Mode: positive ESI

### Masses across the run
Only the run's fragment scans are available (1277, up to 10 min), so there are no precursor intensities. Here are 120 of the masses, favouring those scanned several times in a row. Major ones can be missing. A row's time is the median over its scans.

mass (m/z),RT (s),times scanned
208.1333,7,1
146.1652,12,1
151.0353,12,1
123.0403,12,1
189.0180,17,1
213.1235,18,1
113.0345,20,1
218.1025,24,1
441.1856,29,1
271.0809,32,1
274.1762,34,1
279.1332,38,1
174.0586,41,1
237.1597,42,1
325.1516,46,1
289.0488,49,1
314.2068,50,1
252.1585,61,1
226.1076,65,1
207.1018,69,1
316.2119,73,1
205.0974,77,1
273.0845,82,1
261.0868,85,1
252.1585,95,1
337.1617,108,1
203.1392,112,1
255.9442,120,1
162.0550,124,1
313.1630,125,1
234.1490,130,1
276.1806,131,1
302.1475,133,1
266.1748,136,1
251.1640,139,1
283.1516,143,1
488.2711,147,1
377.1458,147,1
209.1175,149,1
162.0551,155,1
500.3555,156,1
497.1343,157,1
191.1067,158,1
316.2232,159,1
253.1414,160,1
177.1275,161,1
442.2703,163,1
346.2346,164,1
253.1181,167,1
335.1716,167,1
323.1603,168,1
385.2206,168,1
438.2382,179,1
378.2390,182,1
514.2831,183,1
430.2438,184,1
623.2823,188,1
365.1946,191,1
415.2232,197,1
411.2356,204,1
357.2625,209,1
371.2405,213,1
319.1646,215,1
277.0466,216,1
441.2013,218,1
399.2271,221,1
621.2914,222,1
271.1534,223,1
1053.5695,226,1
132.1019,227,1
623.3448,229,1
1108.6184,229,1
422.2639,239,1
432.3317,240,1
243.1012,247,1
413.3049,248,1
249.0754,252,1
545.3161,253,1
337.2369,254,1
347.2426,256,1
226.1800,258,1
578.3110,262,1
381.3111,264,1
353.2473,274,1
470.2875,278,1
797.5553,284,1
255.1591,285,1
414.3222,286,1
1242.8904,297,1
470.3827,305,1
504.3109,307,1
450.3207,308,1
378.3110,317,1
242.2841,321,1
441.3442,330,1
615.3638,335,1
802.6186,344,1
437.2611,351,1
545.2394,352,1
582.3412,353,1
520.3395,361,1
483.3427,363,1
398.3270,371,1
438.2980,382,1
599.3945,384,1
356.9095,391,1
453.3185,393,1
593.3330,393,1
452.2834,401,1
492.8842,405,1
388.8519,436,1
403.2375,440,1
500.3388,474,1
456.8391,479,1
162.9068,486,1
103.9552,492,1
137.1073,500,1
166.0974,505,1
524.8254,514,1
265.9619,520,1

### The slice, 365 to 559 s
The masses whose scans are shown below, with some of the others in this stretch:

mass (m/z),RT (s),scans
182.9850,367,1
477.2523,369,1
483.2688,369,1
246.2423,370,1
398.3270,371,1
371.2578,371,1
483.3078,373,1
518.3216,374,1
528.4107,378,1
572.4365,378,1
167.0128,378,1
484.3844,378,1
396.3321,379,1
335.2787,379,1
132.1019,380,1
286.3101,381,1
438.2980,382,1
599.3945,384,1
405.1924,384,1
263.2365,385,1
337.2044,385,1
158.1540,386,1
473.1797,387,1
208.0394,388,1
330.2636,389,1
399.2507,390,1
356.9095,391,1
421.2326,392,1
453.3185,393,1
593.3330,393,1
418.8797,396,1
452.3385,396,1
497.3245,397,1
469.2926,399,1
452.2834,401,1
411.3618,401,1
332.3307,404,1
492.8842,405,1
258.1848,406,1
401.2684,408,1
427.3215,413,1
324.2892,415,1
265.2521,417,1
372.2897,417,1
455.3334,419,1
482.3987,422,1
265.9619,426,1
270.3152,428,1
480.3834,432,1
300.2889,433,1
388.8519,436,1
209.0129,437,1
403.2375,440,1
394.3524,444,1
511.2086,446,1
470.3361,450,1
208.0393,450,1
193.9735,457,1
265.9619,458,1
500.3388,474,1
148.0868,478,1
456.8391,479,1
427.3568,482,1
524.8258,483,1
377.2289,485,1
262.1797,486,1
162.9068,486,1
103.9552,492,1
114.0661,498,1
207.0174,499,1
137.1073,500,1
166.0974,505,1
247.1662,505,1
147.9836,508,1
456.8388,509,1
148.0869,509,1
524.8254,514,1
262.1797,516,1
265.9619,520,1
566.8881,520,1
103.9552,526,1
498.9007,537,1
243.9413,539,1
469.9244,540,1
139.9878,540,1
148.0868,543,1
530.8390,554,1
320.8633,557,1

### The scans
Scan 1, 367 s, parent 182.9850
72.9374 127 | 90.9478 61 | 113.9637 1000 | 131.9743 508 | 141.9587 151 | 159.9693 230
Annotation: Likely inorganic or metal-containing ion. Confidence 0.80.

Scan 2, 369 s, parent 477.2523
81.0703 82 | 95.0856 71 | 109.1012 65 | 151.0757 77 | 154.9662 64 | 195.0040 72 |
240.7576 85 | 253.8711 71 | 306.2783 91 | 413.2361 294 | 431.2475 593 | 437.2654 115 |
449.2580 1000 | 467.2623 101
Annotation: Losses from the precursor: CO to 449.2580, CH2O2 to 431.2475, CH2O2 + H2O to 413.2361. Fragments with one fitting formula: 109.1012 C8H13+, 95.0856 C7H11+, 81.0703 C6H9+. Candidate ion formulas, none certain: C25H38N2O5P+, score 0.14.

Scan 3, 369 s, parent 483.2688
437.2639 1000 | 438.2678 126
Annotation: Tentative composition C22H44O9P+. This scan alone may not settle the call.

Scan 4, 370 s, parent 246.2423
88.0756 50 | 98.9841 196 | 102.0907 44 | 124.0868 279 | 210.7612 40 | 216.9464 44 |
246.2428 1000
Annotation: Tentative composition C14H32NO2+. This scan alone may not settle the call.

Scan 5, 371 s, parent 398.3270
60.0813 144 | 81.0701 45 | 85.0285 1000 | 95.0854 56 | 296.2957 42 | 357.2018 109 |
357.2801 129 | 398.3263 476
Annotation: Likely formula C23H44NO4 ([M]+, ion C23H44NO4+). Confidence 0.94. Class: Fatty Acyls.
Annotated peaks: 60.0813 C3H10N+; 81.0701 C6H9+; 85.0285 C4H5O2+; 95.0854 C7H11+; 296.2957 C19H38NO+; 398.3263 precursor

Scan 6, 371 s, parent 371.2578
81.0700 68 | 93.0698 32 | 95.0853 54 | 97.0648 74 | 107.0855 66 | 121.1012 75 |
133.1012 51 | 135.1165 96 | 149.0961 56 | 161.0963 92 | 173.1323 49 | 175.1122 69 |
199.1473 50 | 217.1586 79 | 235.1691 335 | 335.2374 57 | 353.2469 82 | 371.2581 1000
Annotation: [M+H]+ of C24H34O3, probably 3-oxochola-4,6-dien-24-oate, CC(CCC(=O)O)C1CCC2C3C=CC4=CC(=O)CCC4(C)C3CCC12C. Confidence 0.85. Class: Steroids and steroid derivatives.
Candidates for C24H34O3 [M+H]+, with the chance of each: 3-oxochola-4,6-dien-24-oate, CC(CCC(=O)O)C1CCC2C3C=CC4=CC(=O)CCC4(C)C3CCC12C 0.85; C=CCC1CC2=CC(=O)CCC2(C)C2CCC3(C)C(CC(=O)O)CCC3C12 0.03; something else 0.12
Annotated peaks: 81.0700 C6H9+; 93.0698 C7H9+; 95.0853 C7H11+; 97.0648 C6H9O+; 107.0855 C8H11+; 121.1012 C9H13+; 133.1012 C10H13+; 135.1165 C10H15+; 149.0961 C10H13O+; 161.0963 C11H13O+; 173.1323 C13H17+; 175.1122 C12H15O+; 199.1473 C15H19+; 217.1586 C15H21O+; 235.1691 C15H23O2+; 335.2374 C24H31O+ (2 H2O lost); 353.2469 C24H33O2+ (H2O lost); 371.2581 precursor

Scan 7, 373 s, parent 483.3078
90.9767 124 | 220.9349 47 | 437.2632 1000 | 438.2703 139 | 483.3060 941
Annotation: Ion formula C28H44NaO5+; adduct and structure open. Another ion of the same compound would help confirm this.

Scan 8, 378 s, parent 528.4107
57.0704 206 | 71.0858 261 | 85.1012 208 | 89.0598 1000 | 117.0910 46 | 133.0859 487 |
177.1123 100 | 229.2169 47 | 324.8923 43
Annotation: Likely CCCCCCCCCCOCCOCCOCCOCCOCCOCCOCCOCCO or a close isomer (C26H54O9, [M+NH4]+). Confidence 0.71.
Annotated peaks: 57.0704 C4H9+; 71.0858 C5H11+; 85.1012 C6H13+; 89.0598 C4H9O2+; 117.0910 C6H13O2+; 133.0859 C6H13O3+; 177.1123 C8H17O4+; 229.2169 C14H29O2+

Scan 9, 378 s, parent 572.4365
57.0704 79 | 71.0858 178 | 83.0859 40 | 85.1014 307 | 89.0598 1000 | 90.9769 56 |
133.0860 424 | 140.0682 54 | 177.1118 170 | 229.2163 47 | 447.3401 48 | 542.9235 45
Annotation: [M+NH4]+ of C28H58O10; a weak lead is CCCCCCCCCCOCCOCCOCCOCCOCCOCCOCCOCCOCCO or something close to it. Confidence 0.52.
Annotated peaks: 57.0704 C4H9+; 71.0858 C5H11+; 83.0859 C6H11+; 85.1014 C6H13+; 89.0598 C4H9O2+; 133.0860 C6H13O3+; 177.1118 C8H17O4+; 229.2163 C14H29O2+

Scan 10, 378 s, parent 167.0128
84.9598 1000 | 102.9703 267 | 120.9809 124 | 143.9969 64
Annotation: Likely inorganic or metal-containing ion. Confidence 0.80.

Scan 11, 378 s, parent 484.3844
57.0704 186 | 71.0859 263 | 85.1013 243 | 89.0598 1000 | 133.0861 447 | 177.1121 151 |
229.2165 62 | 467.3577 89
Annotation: [M+NH4]+ of C24H50O8; a weak lead is CCCCCCCCCCOCCOCCOCCOCCOCCOCCOCCO or something close to it. Confidence 0.68. Class: Organooxygen compounds.
Annotated peaks: 57.0704 C4H9+; 71.0859 C5H11+; 85.1013 C6H13+; 89.0598 C4H9O2+; 133.0861 C6H13O3+; 177.1121 C8H17O4+; 229.2165 C14H29O2+; 467.3577 C24H51O8+ (NH3 lost)

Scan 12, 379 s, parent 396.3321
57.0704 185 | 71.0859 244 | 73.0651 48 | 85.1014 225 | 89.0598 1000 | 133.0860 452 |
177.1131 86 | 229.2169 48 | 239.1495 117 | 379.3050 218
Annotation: [M+NH4]+ of C20H42O6; a weak lead is 2-[2-[2-[2-(2-decoxyethoxy)ethoxy]ethoxy]ethoxy]ethanol, CCCCCCCCCCOCCOCCOCCOCCOCCO or something close to it. Confidence 0.53.
Annotated peaks: 57.0704 C4H9+; 71.0859 C5H11+; 73.0651 C4H9O+; 85.1014 C6H13+; 89.0598 C4H9O2+; 133.0860 C6H13O3+; 177.1131 C8H17O4+; 239.1495 C10H23O6+; 379.3050 C20H43O6+ (NH3 lost)

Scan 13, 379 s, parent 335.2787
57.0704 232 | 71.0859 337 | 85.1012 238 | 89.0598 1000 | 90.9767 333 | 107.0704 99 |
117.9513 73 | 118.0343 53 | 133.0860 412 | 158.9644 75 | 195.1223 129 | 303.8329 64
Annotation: [M+H]+ of C18H38O5; a weak lead is 2-[2-[2-(2-decoxyethoxy)ethoxy]ethoxy]ethanol, CCCCCCCCCCOCCOCCOCCOCCO or something close to it. Confidence 0.68. Class: Organooxygen compounds.
Annotated peaks: 57.0704 C4H9+; 71.0859 C5H11+; 85.1012 C6H13+; 107.0704 C4H11O3+; 195.1223 C8H19O5+

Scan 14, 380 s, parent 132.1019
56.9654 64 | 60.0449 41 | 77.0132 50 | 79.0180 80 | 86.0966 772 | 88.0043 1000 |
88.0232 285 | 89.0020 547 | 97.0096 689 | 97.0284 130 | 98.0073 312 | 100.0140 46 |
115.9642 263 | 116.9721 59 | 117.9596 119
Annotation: Ion formula C6H14NO2+; adduct and structure open. Some main peaks are unassigned, so the spectrum may be mixed.

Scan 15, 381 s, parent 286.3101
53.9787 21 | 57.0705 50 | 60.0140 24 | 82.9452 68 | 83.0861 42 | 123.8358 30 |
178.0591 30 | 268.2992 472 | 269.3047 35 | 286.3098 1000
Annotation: [M+H]+ of C18H39NO; a weak lead is 1-aminooctadecan-4-ol, CCCCCCCCCCCCCCC(O)CCCN or something close to it. Confidence 0.52.
Annotated peaks: 57.0705 C4H9+; 83.0861 C6H11+; 268.2992 C18H38N+ (H2O lost); 286.3098 precursor

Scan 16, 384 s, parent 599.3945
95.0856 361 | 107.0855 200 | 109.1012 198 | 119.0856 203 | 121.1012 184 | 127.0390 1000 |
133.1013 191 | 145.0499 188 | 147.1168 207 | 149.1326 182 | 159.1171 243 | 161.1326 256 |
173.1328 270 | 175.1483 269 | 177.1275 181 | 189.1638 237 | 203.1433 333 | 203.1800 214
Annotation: Likely formula C36H54O7 ([M+H]+, ion C36H55O7+). Confidence 0.73.
Annotated peaks: 95.0856 C7H11+; 107.0855 C8H11+; 109.1012 C8H13+; 119.0856 C9H11+; 121.1012 C9H13+; 127.0390 C6H7O3+; 133.1013 C10H13+; 145.0499 C6H9O4+; 147.1168 C11H15+; 149.1326 C11H17+; 159.1171 C12H15+; 161.1326 C12H17+; 173.1328 C13H17+; 175.1483 C13H19+; 177.1275 C12H17O+; 189.1638 C14H21+; 203.1433 C14H19O+; 203.1800 C15H23+

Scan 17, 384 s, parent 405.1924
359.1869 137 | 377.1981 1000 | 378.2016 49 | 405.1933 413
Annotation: Tentative composition C23H25N4O3+. This scan alone may not settle the call. Confidence 0.71.
Annotated peaks: 359.1869 C22H23N4O+ (CH2O2 lost); 377.1981 C22H25N4O2+ (CO lost); 405.1933 precursor

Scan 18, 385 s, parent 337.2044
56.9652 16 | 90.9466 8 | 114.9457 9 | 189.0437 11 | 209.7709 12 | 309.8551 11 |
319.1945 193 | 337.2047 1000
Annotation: Losses from the precursor: H2O to 319.1945. Candidate ion formulas, none certain: C19H30ClN2O+, score 0.26.

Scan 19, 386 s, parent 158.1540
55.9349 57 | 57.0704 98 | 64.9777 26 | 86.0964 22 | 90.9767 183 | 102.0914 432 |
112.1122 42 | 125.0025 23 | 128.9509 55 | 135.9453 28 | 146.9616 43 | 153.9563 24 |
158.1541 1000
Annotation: Likely formula C9H19NO ([M+H]+, ion C9H20NO+). Confidence 0.87.
Candidates for C9H19NO [M+H]+, with the chance of each: 3-methyl-N-(2-methylpropyl)butanamide, CC(C)CNC(=O)CC(C)C 0.06; N-(2-methylpropyl)pentanamide, CCCCC(=O)NCC(C)C 0.06; N,N-dibutylformamide, CCCCN(C=O)CCCC 0.05; something else 0.83
Annotated peaks: 57.0704 C4H9+; 86.0964 C5H12N+ (C4H8O lost); 102.0914 C5H12NO+ (C4H8 lost); 112.1122 C7H14N+ (C2H6O lost); 158.1541 precursor

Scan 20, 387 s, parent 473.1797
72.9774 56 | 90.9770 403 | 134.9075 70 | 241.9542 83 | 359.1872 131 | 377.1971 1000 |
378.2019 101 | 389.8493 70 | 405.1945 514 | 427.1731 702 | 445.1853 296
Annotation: Losses from the precursor: CO to 445.1853, CH2O2 to 427.1731.

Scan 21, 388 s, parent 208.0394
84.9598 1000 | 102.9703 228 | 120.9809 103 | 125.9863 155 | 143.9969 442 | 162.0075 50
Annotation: Probably not a sample metabolite as such: calcium adduct ion, CaC7H10N3O2+. Confidence 0.80.

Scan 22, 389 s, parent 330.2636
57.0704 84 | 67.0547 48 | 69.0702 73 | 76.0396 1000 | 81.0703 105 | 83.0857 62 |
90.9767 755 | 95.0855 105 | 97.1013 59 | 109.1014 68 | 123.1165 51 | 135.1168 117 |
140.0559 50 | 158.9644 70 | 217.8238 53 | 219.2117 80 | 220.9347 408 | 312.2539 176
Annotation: [M+H]+ of C18H35NO4; a weak lead is 3-hydroxyhexadecanoyl glycine, CCCCCCCCCCCCCC(O)CC(=O)NCC(=O)O or something close to it. Confidence 0.69.
Annotated peaks: 57.0704 C4H9+; 67.0547 C5H7+; 69.0702 C5H9+; 76.0396 C2H6NO2+; 81.0703 C6H9+; 83.0857 C6H11+; 95.0855 C7H11+; 97.1013 C7H13+; 109.1014 C8H13+; 123.1165 C9H15+; 135.1168 C10H15+; 219.2117 C16H27+; 312.2539 C18H34NO3+ (H2O lost)

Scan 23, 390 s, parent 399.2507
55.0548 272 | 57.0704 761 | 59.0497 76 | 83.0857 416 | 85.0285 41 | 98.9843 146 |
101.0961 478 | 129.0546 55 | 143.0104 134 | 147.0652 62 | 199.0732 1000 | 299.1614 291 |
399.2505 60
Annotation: [M+H]+ of C18H39O7P, probably Tri(butoxyethyl)phosphate, CCCCOCCOP(=O)(OCCOCCCC)OCCOCCCC. Confidence 0.86.
Candidates for C18H39O7P [M+H]+, with the chance of each: Tri(butoxyethyl)phosphate, CCCCOCCOP(=O)(OCCOCCCC)OCCOCCCC 0.86; something else 0.14
Annotated peaks: 55.0548 C4H7+; 57.0704 C4H9+; 59.0497 C3H7O+; 83.0857 C6H11+; 85.0285 C4H5O2+; 98.9843 H4O4P+; 101.0961 C6H13O+; 129.0546 C6H9O3+; 143.0104 C2H8O5P+; 147.0652 C6H11O4+; 199.0732 C6H16O5P+; 299.1614 C12H28O6P+; 399.2505 precursor

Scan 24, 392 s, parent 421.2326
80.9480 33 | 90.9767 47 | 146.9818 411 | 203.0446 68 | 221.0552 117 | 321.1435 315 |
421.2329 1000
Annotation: Comes out with scan 23, and together they fit one molecule, C18H39O7P, as [M+H]+ there and [M+Na]+ here. So this ion is probably C18H39NaO7P+.
Candidates for C18H39O7P [M+Na]+, with the chance of each: Tri(butoxyethyl)phosphate, CCCCOCCOP(=O)(OCCOCCCC)OCCOCCCC 0.17; something else 0.83
Annotated peaks: 146.9818 C2H5NaO4P+; 203.0446 C6H13NaO4P+; 221.0552 C6H15NaO5P+; 321.1435 C12H27NaO6P+; 421.2329 precursor

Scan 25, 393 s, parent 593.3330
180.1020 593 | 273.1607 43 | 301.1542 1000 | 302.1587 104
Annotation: Ion formula C33H45N4O6+; adduct and structure open. Confidence 1.00.
Annotated peaks: 180.1020 C10H14NO2+; 273.1607 C16H21N2O2+; 301.1542 C17H21N2O3+

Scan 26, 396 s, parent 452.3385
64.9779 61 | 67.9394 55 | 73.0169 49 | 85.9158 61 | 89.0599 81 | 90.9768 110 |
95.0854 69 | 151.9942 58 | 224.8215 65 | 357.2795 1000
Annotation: Likely formula C26H42O5 ([M+NH4]+, ion C26H46NO5+). This scan alone may not settle the call. Confidence 0.71.
Candidates for C26H42O5 [M+NH4]+, with the chance of each: CC(=O)OC1CCC2(C)C(CCC3C2CC(O)C2(C)C(C(C)CCC(=O)O)CCC32)C1 0.18; CC(=O)OC1CCC2(C)C(C1)CC(O)C1C2CCC2(C)C(C(C)CCC(=O)O)CCC12 0.09; CC(=O)OC1CC2CC(O)CCC2(C)C2CCC3(C)C(C(C)CCC(=O)O)CCC3C12 0.09; CC(=O)OC1CC2C(CCC3CC(O)CCC32C)C2CCC(C(C)CCC(=O)O)C12C 0.05; something else 0.59
Annotated peaks: 95.0854 C7H11+; 357.2795 C24H37O2+

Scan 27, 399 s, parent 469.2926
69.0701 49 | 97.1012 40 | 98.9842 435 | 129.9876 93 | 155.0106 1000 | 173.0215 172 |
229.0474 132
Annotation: Lipid LPG O-16:1 (C22H45O8P, [M+H]+); chains and positions are not fixed. Confidence 0.91.
Annotated peaks: 69.0701 C5H9+; 97.1012 C7H13+; 98.9842 H4O4P+; 155.0106 C3H8O5P+; 173.0215 C3H10O6P+; 229.0474 C6H14O7P+

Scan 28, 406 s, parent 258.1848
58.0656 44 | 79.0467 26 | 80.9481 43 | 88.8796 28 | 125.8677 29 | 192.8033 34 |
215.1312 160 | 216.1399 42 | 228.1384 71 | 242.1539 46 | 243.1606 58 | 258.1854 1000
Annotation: Ion formula C17H24NO+; adduct and structure open. Confidence 0.95.
Annotated peaks: 58.0656 C3H8N+; 215.1312 C14H17NO+•; 228.1384 C15H18NO+ (C2H6 lost); 242.1539 C16H20NO+ (CH4 lost); 243.1606 C16H21NO+•; 258.1854 precursor

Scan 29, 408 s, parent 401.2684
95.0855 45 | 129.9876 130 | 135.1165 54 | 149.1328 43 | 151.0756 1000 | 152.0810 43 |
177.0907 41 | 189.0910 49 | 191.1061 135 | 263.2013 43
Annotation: Likely formula C25H36O4 ([M+H]+, ion C25H37O4+). Confidence 0.92.
Candidates for C25H36O4 [M+H]+, with the chance of each: 11'-carboxy-gamma-tocotrienol, CC(=CCCC1(C)CCc2cc(O)c(C)c(C)c2O1)CCC=C(C)CCC(=O)O 0.50; something else 0.50
Annotated peaks: 95.0855 C7H11+; 135.1165 C10H15+; 149.1328 C11H17+; 151.0756 C9H11O2+; 177.0907 C11H13O2+; 189.0910 C12H13O2+; 191.1061 C12H15O2+; 263.2013 C17H27O2+

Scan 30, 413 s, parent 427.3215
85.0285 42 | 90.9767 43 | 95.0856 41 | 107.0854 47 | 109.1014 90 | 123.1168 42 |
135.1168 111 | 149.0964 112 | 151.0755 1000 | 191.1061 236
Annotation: Ion formula C28H43O3+; adduct and structure open. Confidence 1.00.
Candidates for C28H42O3 [M+H]+, with the chance of each: 13'-Hydroxy-gamma-tocotrienol, CC(=CCCC(C)=CCCC(C)=CCCC1(C)CCc2cc(O)c(C)c(C)c2O1)CO 0.13; CC(=CCCC1(C)CCc2cc(O)c(C)c(C)c2O1)CCC=C(C)CCC(=O)C(C)C (in silico) 0.03; something else 0.84
Annotated peaks: 85.0285 C4H5O2+; 95.0856 C7H11+; 107.0854 C8H11+; 109.1014 C8H13+; 123.1168 C9H15+; 135.1168 C10H15+; 149.0964 C10H13O+; 151.0755 C9H11O2+; 191.1061 C12H15O2+

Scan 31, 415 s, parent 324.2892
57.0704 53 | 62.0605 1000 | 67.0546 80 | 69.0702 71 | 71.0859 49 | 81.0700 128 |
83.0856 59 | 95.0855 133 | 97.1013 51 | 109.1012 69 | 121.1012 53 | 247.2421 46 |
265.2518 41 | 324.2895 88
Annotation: Lipid NAE 18:2 (C20H37NO2, [M+H]+); chains and positions are not fixed. Confidence 0.96.
Annotated peaks: 57.0704 C4H9+; 62.0605 C2H8NO+; 67.0546 C5H7+; 69.0702 C5H9+; 71.0859 C5H11+; 81.0700 C6H9+; 83.0856 C6H11+; 95.0855 C7H11+; 97.1013 C7H13+; 109.1012 C8H13+; 121.1012 C9H13+; 247.2421 C18H31+ (C2H7NO2 lost); 265.2518 C18H33O+ (C2H5NO lost); 324.2895 precursor

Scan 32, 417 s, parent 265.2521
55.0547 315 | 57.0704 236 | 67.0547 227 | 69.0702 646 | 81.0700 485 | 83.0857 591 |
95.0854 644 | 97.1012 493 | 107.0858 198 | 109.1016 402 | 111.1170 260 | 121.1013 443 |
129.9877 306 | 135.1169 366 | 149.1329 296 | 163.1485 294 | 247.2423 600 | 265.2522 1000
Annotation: Ion formula C18H33O+; adduct and structure open. Confidence 1.00.
Annotated peaks: 55.0547 C4H7+; 57.0704 C4H9+; 67.0547 C5H7+; 69.0702 C5H9+; 81.0700 C6H9+; 83.0857 C6H11+; 95.0854 C7H11+; 97.1012 C7H13+; 107.0858 C8H11+; 109.1016 C8H13+; 111.1170 C8H15+; 121.1013 C9H13+; 135.1169 C10H15+; 149.1329 C11H17+; 163.1485 C12H19+; 247.2423 C18H31+ (H2O lost); 265.2522 precursor

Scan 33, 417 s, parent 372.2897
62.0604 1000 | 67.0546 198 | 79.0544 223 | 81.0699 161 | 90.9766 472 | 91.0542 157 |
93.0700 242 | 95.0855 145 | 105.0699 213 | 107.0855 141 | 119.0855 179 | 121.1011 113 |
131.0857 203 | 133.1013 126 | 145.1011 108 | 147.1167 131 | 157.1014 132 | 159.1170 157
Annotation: [M+H]+ of NAE 22:6, C24H37NO2 (rule-based lipid annotation).
Annotated peaks: 62.0604 C2H8NO+; 67.0546 C5H7+; 79.0544 C6H7+; 81.0699 C6H9+; 91.0542 C7H7+; 93.0700 C7H9+; 95.0855 C7H11+; 105.0699 C8H9+; 107.0855 C8H11+; 119.0855 C9H11+; 121.1011 C9H13+; 131.0857 C10H11+; 133.1013 C10H13+; 145.1011 C11H13+; 147.1167 C11H15+; 157.1014 C12H13+; 159.1170 C12H15+

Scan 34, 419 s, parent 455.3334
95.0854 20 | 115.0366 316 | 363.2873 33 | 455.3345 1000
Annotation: Likely formula C24H48O6 ([M+Na]+, ion C24H48NaO6+). Confidence 0.98.
Annotated peaks: 95.0854 C7H11+; 115.0366 C3H8NaO3+; 363.2873 C21H40NaO3+ (C3H8O3 lost); 455.3345 precursor

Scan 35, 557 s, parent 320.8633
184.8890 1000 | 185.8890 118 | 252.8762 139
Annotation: Likely inorganic or metal-containing ion. Confidence 0.80.

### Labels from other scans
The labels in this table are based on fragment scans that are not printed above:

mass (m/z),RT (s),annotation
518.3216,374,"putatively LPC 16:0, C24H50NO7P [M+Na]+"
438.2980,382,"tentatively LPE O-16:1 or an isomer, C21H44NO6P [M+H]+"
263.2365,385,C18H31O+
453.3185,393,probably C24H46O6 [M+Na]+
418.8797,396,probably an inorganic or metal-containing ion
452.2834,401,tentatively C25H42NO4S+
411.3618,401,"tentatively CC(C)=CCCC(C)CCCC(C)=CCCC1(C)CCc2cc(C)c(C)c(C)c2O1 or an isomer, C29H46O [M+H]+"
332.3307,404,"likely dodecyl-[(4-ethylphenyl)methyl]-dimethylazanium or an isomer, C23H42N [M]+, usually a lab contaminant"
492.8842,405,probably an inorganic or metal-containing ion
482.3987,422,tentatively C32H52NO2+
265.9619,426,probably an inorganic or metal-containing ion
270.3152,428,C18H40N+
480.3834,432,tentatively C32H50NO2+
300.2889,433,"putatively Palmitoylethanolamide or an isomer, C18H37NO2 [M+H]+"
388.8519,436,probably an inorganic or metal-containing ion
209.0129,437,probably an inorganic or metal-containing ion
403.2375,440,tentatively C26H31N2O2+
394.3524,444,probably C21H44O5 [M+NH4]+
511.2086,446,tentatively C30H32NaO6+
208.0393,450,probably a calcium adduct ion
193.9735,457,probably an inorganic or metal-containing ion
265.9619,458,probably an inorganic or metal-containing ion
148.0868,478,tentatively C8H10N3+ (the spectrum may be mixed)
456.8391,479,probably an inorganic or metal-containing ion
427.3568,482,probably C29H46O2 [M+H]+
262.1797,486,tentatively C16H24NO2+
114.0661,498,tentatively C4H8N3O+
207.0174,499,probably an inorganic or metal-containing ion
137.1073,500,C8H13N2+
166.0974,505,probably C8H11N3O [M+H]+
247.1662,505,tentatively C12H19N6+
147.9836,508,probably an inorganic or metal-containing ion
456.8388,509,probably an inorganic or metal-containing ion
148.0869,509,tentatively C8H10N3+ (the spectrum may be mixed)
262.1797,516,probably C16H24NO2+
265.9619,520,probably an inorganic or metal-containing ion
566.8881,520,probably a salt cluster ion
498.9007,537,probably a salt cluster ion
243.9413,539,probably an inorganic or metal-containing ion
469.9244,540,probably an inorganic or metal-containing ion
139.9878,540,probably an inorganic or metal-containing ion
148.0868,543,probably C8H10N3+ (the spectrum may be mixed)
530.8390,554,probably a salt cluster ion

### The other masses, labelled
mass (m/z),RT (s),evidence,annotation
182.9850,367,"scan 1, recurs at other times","probably an inorganic or metal-containing ion (perhaps background, or a peak's tail)"
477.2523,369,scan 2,no label
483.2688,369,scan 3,tentatively C22H44O9P+
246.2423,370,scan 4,tentatively C14H32NO2+
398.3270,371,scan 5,probably C23H44NO4 [M]+
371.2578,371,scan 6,"likely 3-oxochola-4,6-dien-24-oate, C24H34O3 [M+H]+"
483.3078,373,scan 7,probably C28H44NaO5+
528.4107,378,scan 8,"likely CCCCCCCCCCOCCOCCOCCOCCOCCOCCOCCOCCO or an isomer, C26H54O9 [M+NH4]+, usually a lab contaminant"
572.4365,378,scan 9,"tentatively CCCCCCCCCCOCCOCCOCCOCCOCCOCCOCCOCCOCCO or an isomer, C28H58O10 [M+NH4]+, usually a lab contaminant"
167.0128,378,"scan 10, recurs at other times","probably an inorganic or metal-containing ion (perhaps background, or a peak's tail)"
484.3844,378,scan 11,"tentatively CCCCCCCCCCOCCOCCOCCOCCOCCOCCOCCO or an isomer, C24H50O8 [M+NH4]+, usually a lab contaminant"
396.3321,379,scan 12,"tentatively 2-[2-[2-[2-(2-decoxyethoxy)ethoxy]ethoxy]ethoxy]ethanol or an isomer, C20H42O6 [M+NH4]+, usually a lab contaminant"
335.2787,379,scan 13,"tentatively 2-[2-[2-(2-decoxyethoxy)ethoxy]ethoxy]ethanol or an isomer, C18H38O5 [M+H]+, usually a lab contaminant"
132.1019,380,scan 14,probably C6H14NO2+ (the spectrum may be mixed)
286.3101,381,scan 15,"tentatively 1-aminooctadecan-4-ol or an isomer, C18H39NO [M+H]+"
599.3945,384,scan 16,probably C36H54O7 [M+H]+
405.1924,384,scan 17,tentatively C23H25N4O3+
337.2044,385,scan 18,no label
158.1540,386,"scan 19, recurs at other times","probably C9H19NO [M+H]+ (perhaps background, or a peak's tail)"
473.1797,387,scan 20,no label
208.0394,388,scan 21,probably a calcium adduct ion
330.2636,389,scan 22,"tentatively 3-hydroxyhexadecanoyl glycine or an isomer, C18H35NO4 [M+H]+"
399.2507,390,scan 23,"likely Tri(butoxyethyl)phosphate, C18H39O7P [M+H]+, usually a lab contaminant"
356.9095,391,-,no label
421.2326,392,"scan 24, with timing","probably [M+Na]+ of the molecule that gives 399.2507 (likely Tri(butoxyethyl)phosphate), usually a lab contaminant"
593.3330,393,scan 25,C33H45N4O6+
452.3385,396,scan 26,probably C26H42O5 [M+NH4]+
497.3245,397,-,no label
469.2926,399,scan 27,"LPG O-16:1, C22H45O8P [M+H]+"
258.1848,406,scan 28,C17H24NO+
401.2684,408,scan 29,probably C25H36O4 [M+H]+
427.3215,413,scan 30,C28H43O3+
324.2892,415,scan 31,"NAE 18:2, C20H37NO2 [M+H]+"
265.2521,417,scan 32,C18H33O+
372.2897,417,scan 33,"NAE 22:6, C24H37NO2 [M+H]+"
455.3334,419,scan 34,probably C24H48O6 [M+Na]+
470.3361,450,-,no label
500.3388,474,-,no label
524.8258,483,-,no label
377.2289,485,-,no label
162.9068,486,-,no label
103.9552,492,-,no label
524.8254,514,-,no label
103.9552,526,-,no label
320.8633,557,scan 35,probably an inorganic or metal-containing ion

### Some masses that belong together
- At 390 s, 2 masses probably come from one molecule, likely Tri(butoxyethyl)phosphate (C18H39O7P), usually a lab contaminant: 399.2507 [M+H]+ and 421.2326 [M+Na]+.